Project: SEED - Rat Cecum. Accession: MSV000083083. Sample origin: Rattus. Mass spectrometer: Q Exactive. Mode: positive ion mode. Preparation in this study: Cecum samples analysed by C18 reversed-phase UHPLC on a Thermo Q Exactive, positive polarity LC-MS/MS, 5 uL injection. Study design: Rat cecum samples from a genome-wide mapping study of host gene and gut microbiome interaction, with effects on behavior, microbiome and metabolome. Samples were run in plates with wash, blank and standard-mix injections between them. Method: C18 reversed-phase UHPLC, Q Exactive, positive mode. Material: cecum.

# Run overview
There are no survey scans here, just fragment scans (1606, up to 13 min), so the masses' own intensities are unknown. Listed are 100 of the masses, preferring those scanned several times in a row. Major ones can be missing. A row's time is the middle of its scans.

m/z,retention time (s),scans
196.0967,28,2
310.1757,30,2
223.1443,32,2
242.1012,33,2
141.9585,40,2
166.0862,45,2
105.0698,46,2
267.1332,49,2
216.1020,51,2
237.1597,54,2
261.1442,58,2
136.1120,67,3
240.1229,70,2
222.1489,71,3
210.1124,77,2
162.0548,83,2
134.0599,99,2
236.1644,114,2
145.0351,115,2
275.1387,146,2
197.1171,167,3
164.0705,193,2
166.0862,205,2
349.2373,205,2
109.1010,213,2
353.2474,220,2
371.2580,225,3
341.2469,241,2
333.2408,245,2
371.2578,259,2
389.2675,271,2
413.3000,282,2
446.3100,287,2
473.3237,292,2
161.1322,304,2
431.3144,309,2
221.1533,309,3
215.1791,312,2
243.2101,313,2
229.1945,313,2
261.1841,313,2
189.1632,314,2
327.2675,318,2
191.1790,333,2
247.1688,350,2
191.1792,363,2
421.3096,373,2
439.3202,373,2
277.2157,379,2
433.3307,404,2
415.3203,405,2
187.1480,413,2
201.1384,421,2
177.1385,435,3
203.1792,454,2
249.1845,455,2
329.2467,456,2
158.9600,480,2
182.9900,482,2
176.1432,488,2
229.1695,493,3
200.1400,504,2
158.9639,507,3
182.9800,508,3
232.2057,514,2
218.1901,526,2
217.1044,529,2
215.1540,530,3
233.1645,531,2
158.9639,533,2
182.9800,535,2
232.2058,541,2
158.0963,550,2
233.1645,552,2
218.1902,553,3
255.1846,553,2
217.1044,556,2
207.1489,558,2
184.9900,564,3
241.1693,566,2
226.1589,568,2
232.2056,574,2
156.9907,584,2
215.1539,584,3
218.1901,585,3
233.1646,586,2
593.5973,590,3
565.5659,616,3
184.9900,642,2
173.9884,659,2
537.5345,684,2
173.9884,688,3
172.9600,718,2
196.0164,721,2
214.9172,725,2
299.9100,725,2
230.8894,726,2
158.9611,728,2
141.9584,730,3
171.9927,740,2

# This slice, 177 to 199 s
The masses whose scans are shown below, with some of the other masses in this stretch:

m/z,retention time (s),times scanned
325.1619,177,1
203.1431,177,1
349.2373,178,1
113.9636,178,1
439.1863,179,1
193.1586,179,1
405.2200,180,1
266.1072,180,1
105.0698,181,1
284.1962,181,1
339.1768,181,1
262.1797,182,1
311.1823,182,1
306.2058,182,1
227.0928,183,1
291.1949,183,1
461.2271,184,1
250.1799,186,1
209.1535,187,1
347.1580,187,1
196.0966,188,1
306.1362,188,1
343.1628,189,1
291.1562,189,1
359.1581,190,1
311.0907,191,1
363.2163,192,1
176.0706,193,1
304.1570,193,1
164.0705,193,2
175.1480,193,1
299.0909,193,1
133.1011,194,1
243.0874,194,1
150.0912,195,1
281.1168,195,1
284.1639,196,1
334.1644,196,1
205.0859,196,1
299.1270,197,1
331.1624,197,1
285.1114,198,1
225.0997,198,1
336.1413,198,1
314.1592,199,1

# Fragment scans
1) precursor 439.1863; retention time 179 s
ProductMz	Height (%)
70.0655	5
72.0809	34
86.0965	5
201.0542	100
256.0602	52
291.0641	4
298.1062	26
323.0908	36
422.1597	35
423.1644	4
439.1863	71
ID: Ion formula probably C24H27N2O6+.
Fragment ions: 439.1863: C24H27N2O6+ (precursor); 422.1597: C24H24NO6+ (loss of NH3); 323.0908: C19H15O5+ (loss of C5H12N2O); 298.1062: C17H16NO4+ (loss of C7H11NO2); 291.0641: C18H11O4+ (loss of C6H16N2O2); 256.0602: C14H10NO4+ (loss of C10H17NO2); 201.0542: C12H9O3+; 86.0965: C5H12N+; 72.0809: C4H10N+; 70.0655: C4H8N+

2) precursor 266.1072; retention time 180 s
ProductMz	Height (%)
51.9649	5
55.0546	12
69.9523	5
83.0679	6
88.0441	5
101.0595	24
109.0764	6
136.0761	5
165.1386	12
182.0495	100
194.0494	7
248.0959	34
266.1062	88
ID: [M+H]+ of C11H15N5OS; best candidate, uncertain: CSc1nc(NCC=C(C)CO)c2[nH]cnc2n1. A better scan would help confirm this.
Fragment ions: 266.1062: C11H16N5OS+ (precursor); 248.0959: C11H14N5S+ (loss of H2O); 194.0494: C7H8N5S+ (loss of C4H8O); 182.0495: C6H8N5S+ (loss of C5H8O); 136.0761: C8H10NO+ (loss of C3H6N4S); 109.0764: C6H9N2+ (loss of C5H7N3OS); 55.0546: C4H7+
Ranked candidates for C11H15N5OS [M+H]+: CSc1nc(NCC=C(C)CO)c2[nH]cnc2n1 0.68; something else 0.32

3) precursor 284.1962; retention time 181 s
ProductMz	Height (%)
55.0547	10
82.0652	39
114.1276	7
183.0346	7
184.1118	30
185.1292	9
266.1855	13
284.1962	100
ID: Ion formula probably C14H26N3O3+. A better scan would help confirm this.
Fragment ions: 284.1962: C14H26N3O3+ (precursor); 266.1855: C14H24N3O2+ (loss of H2O); 185.1292: C9H17N2O2+ (loss of C5H9NO); 184.1118: C13H14N+; 114.1276: C7H16N+ (loss of C7H10N2O3); 82.0652: C5H8N+; 55.0547: C4H7+

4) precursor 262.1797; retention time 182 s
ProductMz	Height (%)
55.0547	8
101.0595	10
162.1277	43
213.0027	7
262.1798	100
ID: Ion C16H24NO2+, likely [M+H]+ of C16H23NO2; structure open.
Fragment ions: 262.1798: C16H24NO2+ (precursor); 162.1277: C11H16N+ (loss of C5H8O2); 101.0595: C5H9O2+ (loss of C11H15N); 55.0547: C4H7+

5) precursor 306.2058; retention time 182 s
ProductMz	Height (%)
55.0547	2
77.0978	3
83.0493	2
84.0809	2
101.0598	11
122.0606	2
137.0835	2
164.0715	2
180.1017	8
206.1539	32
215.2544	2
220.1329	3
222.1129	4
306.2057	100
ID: The ion is C18H28NO3+.
Fragment ions: 306.2057: C18H28NO3+ (precursor); 222.1129: C12H16NO3+ (loss of C6H12); 220.1329: C13H18NO2+ (loss of C5H10O); 206.1539: C13H20NO+ (loss of C5H8O2); 180.1017: C10H14NO2+ (loss of C8H14O); 122.0606: C7H8NO+ (loss of C11H20O2); 101.0598: C5H9O2+; 84.0809: C5H10N+; 83.0493: C5H7O+; 55.0547: C4H7+

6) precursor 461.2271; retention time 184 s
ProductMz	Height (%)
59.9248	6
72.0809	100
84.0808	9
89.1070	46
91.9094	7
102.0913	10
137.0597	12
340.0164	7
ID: Candidate ion formulas, none certain: C24H33N2O7+, score 0.55. Under C24H33N2O7+: assigned ions: 137.0597 C8H9O2+, 102.0913 C5H12NO+, 89.1070 C4H13N2+, 84.0808 C5H10N+, 72.0809 C4H10N+.

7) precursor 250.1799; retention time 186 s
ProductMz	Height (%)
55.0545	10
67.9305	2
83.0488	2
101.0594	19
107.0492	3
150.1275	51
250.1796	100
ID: The ion is C15H24NO2+.
Fragment ions: 250.1796: C15H24NO2+ (precursor); 150.1275: C10H16N+ (loss of C5H8O2); 107.0492: C7H7O+ (loss of C8H17NO); 101.0594: C5H9O2+ (loss of C10H15N); 83.0488: C5H7O+ (loss of C10H17NO); 55.0545: C4H7+ (loss of C11H17NO2)

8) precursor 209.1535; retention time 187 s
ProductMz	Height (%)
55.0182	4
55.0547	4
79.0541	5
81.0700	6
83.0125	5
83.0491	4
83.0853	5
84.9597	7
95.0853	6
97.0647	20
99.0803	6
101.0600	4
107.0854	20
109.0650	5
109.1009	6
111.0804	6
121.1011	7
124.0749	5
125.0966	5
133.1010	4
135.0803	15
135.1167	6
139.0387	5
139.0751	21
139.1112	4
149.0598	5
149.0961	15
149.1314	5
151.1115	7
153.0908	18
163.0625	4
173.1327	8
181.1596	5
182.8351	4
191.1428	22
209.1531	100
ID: The ion is C13H21O2+.
Fragment ions: 209.1531: C13H21O2+ (precursor); 191.1428: C13H19O+ (loss of H2O); 173.1327: C13H17+ (loss of 2 H2O); 153.0908: C9H13O2+ (loss of C4H8); 151.1115: C10H15O+ (loss of C3H6O); 149.1314: C11H17+ (loss of C2H4O2); 149.0961: C10H13O+ (loss of C3H8O); 139.1112: C9H15O+ (loss of C4H6O); 139.0751: C8H11O2+ (loss of C5H10); 135.1167: C10H15+ (loss of C3H6O2); 135.0803: C9H11O+ (loss of C4H10O); 133.1010: C10H13+ (loss of C3H8O2); 125.0966: C8H13O+ (loss of C5H8O); 121.1011: C9H13+ (loss of C4H8O2); 111.0804: C7H11O+ (loss of C6H10O); 109.1009: C8H13+ (loss of C5H8O2); 109.0650: C7H9O+ (loss of C6H12O); 107.0854: C8H11+ (loss of C5H10O2); 101.0600: C5H9O2+ (loss of C8H12); 99.0803: C6H11O+ (loss of C7H10O); 97.0647: C6H9O+ (loss of C7H12O); 95.0853: C7H11+ (loss of C6H10O2); 83.0853: C6H11+ (loss of C7H10O2); 83.0491: C5H7O+ (loss of C8H14O); 83.0125: C4H3O2+ (loss of C9H18); 81.0700: C6H9+ (loss of C7H12O2); 79.0541: C6H7+ (loss of C7H14O2); 55.0547: C4H7+ (loss of C9H14O2); 55.0182: C3H3O+ (loss of C10H18O)

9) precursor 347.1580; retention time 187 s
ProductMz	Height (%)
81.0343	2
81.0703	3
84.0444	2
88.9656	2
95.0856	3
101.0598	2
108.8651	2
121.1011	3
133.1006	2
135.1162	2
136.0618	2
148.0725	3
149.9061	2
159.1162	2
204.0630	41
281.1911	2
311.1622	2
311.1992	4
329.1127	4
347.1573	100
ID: Small ions: 136.0618 C5H6N5+, 133.1006 C10H13+, 121.1011 C9H13+, 101.0598 C5H9O2+, 95.0856 C7H11+, 81.0703 C6H9+.

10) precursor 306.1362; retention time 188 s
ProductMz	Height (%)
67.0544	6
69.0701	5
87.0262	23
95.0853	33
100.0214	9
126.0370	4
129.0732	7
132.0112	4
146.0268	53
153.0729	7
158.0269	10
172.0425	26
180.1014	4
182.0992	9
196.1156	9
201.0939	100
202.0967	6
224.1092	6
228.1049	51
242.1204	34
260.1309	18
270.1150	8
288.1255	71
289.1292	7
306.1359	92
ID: Ion C13H24NO5S+, likely [M+H]+ of C13H23NO5S; structure open.
Fragment ions: 306.1359: C13H24NO5S+ (precursor); 288.1255: C13H22NO4S+ (loss of H2O); 270.1150: C13H20NO3S+ (loss of 2 H2O); 260.1309: C12H22NO3S+ (loss of CH2O2); 242.1204: C12H20NO2S+ (loss of CH2O2 + H2O); 228.1049: C11H18NO2S+ (loss of C2H6O3); 224.1092: C12H18NOS+; 201.0939: C10H17O2S+ (loss of C3H7NO3); 196.1156: C11H18NS+ (loss of C2H6O5); 182.0992: C10H16NS+ (loss of C3H8O5); 180.1014: C10H14NO2+; 172.0425: C7H10NO2S+ (loss of C6H14O3); 158.0269: C6H8NO2S+ (loss of C7H16O3); 153.0729: C9H13S+ (loss of C4H11NO5); 146.0268: C5H8NO2S+ (loss of C8H16O3); 132.0112: C4H6NO2S+ (loss of C9H18O3); 129.0732: C7H13S+ (loss of C6H11NO5); 126.0370: C6H8NS+ (loss of C7H16O5); 100.0214: C4H6NS+; 95.0853: C7H11+; 87.0262: C4H7S+; 69.0701: C5H9+; 67.0544: C5H7+

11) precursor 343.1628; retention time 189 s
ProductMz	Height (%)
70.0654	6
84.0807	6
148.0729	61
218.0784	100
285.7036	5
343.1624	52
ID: Ion formula probably C17H24N2NaO4+. This ion alone may not settle the call.
Fragment ions: 343.1624: C17H24N2NaO4+ (precursor); 218.0784: C10H13NNaO3+ (loss of C7H11NO); 148.0729: C7H11NNaO+ (loss of C10H13NO3); 84.0807: C5H10N+; 70.0654: C4H8N+

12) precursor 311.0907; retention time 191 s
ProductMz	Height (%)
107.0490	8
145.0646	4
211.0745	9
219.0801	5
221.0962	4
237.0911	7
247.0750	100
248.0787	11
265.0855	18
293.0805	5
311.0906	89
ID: Ion C18H15O5+, likely [M+H]+ of C18H14O5; structure open.
Fragment ions: 311.0906: C18H15O5+ (precursor); 293.0805: C18H13O4+ (loss of H2O); 265.0855: C17H13O3+ (loss of CH2O2); 247.0750: C17H11O2+ (loss of CH2O2 + H2O); 237.0911: C16H13O2+ (loss of C2H2O3); 221.0962: C16H13O+ (loss of C2H2O4); 219.0801: C16H11O+ (loss of C2H4O4); 211.0745: C14H11O2+ (loss of C4H4O3); 145.0646: C10H9O+ (loss of C8H6O4); 107.0490: C7H7O+

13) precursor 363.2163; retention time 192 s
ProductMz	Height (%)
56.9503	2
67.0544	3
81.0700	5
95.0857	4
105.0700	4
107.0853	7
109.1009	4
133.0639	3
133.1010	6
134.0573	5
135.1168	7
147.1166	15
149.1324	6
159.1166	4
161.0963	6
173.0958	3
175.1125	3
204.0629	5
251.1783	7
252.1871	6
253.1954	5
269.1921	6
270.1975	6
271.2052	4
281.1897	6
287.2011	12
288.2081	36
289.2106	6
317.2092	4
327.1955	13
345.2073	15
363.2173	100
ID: Ion C21H31O5+, likely [M+H]+ of C21H30O5; structure open.
Fragment ions: 363.2173: C21H31O5+ (precursor); 345.2073: C21H29O4+ (loss of H2O); 327.1955: C21H27O3+ (loss of 2 H2O); 288.2081: C19H28O2+•; 287.2011: C19H27O2+ (loss of C2H4O3); 281.1897: C20H25O+; 271.2052: C19H27O+ (loss of C2H4O4); 270.1975: C19H26O+•; 253.1954: C19H25+ (loss of C2H6O5); 252.1871: C19H24+•; 251.1783: C19H23+; 175.1125: C12H15O+ (loss of C9H16O4); 173.0958: C12H13O+ (loss of C9H18O4); 161.0963: C11H13O+; 159.1166: C12H15+; 149.1324: C11H17+; 147.1166: C11H15+; 135.1168: C10H15+; 133.1010: C10H13+; 133.0639: C9H9O+; 109.1009: C8H13+; 107.0853: C8H11+; 105.0700: C8H9+; 95.0857: C7H11+; 81.0700: C6H9+; 67.0544: C5H7+
Ranked candidates for C21H30O5 [M+H]+: CC12CCC3C(CCC4=CC(=O)CC(O)C43C)C1CCC2C(=O)C(O)O 0.24; CC12CCC(O)CC1CCC1C2C(=O)CC2(C)C1CCC2(O)C(=O)C=O (in silico) 0.03; something else 0.73

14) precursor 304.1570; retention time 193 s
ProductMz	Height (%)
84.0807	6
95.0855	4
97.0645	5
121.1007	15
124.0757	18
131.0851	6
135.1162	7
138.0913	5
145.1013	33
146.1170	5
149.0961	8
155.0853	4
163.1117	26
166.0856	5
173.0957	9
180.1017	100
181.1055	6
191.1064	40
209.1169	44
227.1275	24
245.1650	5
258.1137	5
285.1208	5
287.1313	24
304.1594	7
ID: The ion is C14H26NO4S+.
Fragment ions: 304.1594: C14H26NO4S+ (precursor); 287.1313: C14H23O4S+ (loss of NH3); 227.1275: C12H19O4+ (loss of C2H7NS); 209.1169: C12H17O3+; 191.1064: C12H15O2+; 180.1017: C10H14NO2+; 173.0957: C12H13O+; 166.0856: C9H12NO2+; 163.1117: C11H15O+; 155.0853: C12H11+; 149.0961: C10H13O+; 145.1013: C11H13+; 135.1162: C10H15+ (loss of C4H11NO4S); 131.0851: C10H11+; 121.1007: C9H13+ (loss of C5H13NO4S); 97.0645: C6H9O+; 95.0855: C7H11+

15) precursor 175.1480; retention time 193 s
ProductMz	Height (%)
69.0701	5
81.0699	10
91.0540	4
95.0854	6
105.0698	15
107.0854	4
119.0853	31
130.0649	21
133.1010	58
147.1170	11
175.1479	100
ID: The ion is C13H19+.
Fragment ions: 175.1479: C13H19+ (precursor); 147.1170: C11H15+ (loss of C2H4); 133.1010: C10H13+ (loss of C3H6); 119.0853: C9H11+ (loss of C4H8); 107.0854: C8H11+ (loss of C5H8); 105.0698: C8H9+ (loss of C5H10); 95.0854: C7H11+ (loss of C6H8); 91.0540: C7H7+ (loss of C6H12); 81.0699: C6H9+ (loss of C7H10); 69.0701: C5H9+ (loss of C8H10)

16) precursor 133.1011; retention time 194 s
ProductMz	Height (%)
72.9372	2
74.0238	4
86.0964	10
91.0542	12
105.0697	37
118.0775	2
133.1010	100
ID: Precursor ion composition C10H13+; no structure assigned.
Fragment ions: 133.1010: C10H13+ (precursor); 105.0697: C8H9+ (loss of C2H4); 91.0542: C7H7+ (loss of C3H6)

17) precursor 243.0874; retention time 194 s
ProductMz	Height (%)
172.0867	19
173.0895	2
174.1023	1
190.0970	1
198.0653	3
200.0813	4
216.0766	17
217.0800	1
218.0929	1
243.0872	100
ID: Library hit: lumichrome; C12H10N4O2; [M+H]+; c1(C)cc2nc3[nH]c(=O)[nH]c(=O)c3nc2cc1C.
Fragment ions: 243.0872: C12H11N4O2+ (precursor); 216.0766: C11H10N3O2+ (loss of HCN); 200.0813: C11H10N3O+ (loss of HNCO); 198.0653: C11H8N3O+ (loss of CH3NO); 172.0867: C10H10N3+ (loss of C2HNO2)

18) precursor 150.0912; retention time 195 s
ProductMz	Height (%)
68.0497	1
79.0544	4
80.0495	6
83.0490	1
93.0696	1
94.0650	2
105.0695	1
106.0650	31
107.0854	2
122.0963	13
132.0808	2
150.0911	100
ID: The ion is C9H12NO+.
Fragment ions: 150.0911: C9H12NO+ (precursor); 132.0808: C9H10N+ (loss of H2O); 122.0963: C8H12N+ (loss of CO); 107.0854: C8H11+ (loss of HNCO); 106.0650: C7H8N+ (loss of C2H4O); 105.0695: C8H9+ (loss of CH3NO); 94.0650: C6H8N+ (loss of C3H4O); 93.0696: C7H9+ (loss of C2H3NO); 83.0490: C5H7O+ (loss of C4H5N); 80.0495: C5H6N+ (loss of C4H6O); 79.0544: C6H7+ (loss of C3H5NO); 68.0497: C4H6N+ (loss of C5H6O)

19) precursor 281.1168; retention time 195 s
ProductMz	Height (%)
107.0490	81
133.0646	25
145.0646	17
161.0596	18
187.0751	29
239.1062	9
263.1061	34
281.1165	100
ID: The ion is C18H17O3+.
Fragment ions: 281.1165: C18H17O3+ (precursor); 263.1061: C18H15O2+ (loss of H2O); 239.1062: C16H15O2+ (loss of C2H2O); 187.0751: C12H11O2+ (loss of C6H6O); 161.0596: C10H9O2+ (loss of C8H8O); 145.0646: C10H9O+ (loss of C8H8O2); 133.0646: C9H9O+ (loss of C9H8O2); 107.0490: C7H7O+ (loss of C11H10O2)

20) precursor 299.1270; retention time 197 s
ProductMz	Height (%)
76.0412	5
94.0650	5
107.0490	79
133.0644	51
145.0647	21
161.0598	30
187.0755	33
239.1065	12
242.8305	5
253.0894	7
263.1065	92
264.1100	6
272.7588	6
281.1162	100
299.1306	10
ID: [M+H]+, C18H18O4, O=C1OCC(Cc2cccc(O)c2)C1Cc1cccc(O)c1, Enterolactone [level 2].
Fragment ions: 299.1306: C18H19O4+ (precursor); 281.1162: C18H17O3+ (loss of H2O); 263.1065: C18H15O2+ (loss of 2 H2O); 239.1065: C16H15O2+ (loss of C2H4O2); 187.0755: C12H11O2+ (loss of C6H8O2); 161.0598: C10H9O2+ (loss of C8H10O2); 145.0647: C10H9O+ (loss of C8H10O3); 133.0644: C9H9O+ (loss of C9H10O3); 107.0490: C7H7O+ (piece *Cc1cccc(O)c1)

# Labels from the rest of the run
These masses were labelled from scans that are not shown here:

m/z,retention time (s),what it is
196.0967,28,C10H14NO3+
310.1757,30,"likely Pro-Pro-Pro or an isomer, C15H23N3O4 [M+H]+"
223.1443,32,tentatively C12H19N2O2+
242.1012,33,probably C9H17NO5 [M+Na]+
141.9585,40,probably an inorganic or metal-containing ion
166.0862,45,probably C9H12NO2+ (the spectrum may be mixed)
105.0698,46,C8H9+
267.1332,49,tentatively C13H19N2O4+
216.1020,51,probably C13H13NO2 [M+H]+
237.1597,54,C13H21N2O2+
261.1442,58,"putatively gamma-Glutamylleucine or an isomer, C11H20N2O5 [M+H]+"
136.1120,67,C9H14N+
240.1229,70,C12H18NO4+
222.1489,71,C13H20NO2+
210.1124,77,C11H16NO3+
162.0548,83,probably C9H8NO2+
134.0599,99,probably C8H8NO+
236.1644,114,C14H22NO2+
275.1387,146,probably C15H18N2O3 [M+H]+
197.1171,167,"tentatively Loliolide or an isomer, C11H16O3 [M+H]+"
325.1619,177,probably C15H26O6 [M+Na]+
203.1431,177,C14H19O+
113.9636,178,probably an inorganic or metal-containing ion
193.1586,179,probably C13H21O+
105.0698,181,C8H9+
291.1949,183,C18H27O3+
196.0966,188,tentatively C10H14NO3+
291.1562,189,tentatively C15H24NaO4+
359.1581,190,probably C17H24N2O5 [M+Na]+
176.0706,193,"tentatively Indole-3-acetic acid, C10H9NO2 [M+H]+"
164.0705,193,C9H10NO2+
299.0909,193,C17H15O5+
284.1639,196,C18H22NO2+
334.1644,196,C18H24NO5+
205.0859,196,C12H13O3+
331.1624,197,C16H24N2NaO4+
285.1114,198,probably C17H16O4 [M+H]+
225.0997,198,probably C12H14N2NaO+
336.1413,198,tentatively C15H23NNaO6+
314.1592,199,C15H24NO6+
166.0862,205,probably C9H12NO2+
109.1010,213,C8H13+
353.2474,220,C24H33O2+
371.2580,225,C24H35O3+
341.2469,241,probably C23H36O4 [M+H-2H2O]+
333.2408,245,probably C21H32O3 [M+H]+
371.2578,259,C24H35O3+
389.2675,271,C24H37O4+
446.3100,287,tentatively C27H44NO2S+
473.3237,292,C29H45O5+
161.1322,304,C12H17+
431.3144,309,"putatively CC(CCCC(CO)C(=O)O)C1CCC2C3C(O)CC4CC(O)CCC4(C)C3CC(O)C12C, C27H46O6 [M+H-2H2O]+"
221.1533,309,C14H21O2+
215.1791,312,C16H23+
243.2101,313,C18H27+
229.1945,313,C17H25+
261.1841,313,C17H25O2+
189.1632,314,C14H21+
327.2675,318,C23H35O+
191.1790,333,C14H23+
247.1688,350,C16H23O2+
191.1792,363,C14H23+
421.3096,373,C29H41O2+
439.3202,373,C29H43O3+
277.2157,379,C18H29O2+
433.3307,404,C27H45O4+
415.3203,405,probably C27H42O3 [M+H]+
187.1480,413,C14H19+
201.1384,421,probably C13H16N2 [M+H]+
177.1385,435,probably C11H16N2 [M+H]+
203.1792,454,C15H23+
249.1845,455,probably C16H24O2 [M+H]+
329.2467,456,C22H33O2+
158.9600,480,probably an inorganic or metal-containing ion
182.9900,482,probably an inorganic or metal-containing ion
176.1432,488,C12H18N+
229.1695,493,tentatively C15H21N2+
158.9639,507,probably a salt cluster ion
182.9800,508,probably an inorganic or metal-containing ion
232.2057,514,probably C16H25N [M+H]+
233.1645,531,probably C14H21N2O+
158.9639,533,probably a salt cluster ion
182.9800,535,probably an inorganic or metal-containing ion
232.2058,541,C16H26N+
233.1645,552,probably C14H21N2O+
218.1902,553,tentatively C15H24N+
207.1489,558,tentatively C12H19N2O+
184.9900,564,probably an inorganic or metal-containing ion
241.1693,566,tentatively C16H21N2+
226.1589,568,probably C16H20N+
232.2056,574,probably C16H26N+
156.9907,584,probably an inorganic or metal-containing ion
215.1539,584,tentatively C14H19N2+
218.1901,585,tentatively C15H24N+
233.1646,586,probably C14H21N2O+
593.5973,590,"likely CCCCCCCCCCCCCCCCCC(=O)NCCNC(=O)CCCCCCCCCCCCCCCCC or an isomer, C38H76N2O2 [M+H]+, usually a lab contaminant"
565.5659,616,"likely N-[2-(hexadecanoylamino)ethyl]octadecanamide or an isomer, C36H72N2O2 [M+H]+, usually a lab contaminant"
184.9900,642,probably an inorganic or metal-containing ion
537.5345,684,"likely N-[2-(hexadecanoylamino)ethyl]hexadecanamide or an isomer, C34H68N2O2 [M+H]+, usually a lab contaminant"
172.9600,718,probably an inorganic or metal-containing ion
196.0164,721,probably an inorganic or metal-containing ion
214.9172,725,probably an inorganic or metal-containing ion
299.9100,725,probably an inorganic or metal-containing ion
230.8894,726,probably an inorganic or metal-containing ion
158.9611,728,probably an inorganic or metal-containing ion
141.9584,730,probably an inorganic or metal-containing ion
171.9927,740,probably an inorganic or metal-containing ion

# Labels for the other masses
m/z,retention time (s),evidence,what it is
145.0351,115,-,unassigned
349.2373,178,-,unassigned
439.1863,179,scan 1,tentatively C24H27N2O6+
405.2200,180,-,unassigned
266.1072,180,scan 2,"tentatively CSc1nc(NCC=C(C)CO)c2[nH]cnc2n1, C11H15N5OS [M+H]+"
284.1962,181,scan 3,tentatively C14H26N3O3+
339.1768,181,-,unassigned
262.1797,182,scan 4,probably C16H23NO2 [M+H]+
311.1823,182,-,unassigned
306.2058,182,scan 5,C18H28NO3+
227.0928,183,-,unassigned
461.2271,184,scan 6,unassigned
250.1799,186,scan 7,C15H24NO2+
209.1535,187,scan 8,C13H21O2+
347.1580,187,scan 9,unassigned
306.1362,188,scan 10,probably C13H23NO5S [M+H]+
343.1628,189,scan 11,tentatively C17H24N2NaO4+
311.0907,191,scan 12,probably C18H14O5 [M+H]+
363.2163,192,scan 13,probably C21H30O5 [M+H]+
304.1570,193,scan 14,C14H26NO4S+
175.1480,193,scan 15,C13H19+
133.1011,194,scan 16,C10H13+
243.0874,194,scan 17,"putatively lumichrome, C12H10N4O2 [M+H]+"
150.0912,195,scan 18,C9H12NO+
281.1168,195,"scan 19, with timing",probably [M+H-H2O]+ of the molecule that gives 299.1270 (putatively Enterolactone)
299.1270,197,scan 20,"putatively Enterolactone, C18H18O4 [M+H]+"
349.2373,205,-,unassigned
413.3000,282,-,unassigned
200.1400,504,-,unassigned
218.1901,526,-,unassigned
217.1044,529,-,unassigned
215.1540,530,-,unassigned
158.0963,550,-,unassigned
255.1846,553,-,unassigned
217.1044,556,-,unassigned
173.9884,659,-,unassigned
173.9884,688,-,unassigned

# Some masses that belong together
- At 197 s, 2 masses probably come from one molecule, putatively Enterolactone (C18H18O4): 299.1270 [M+H]+ and 281.1168 [M+H-H2O]+.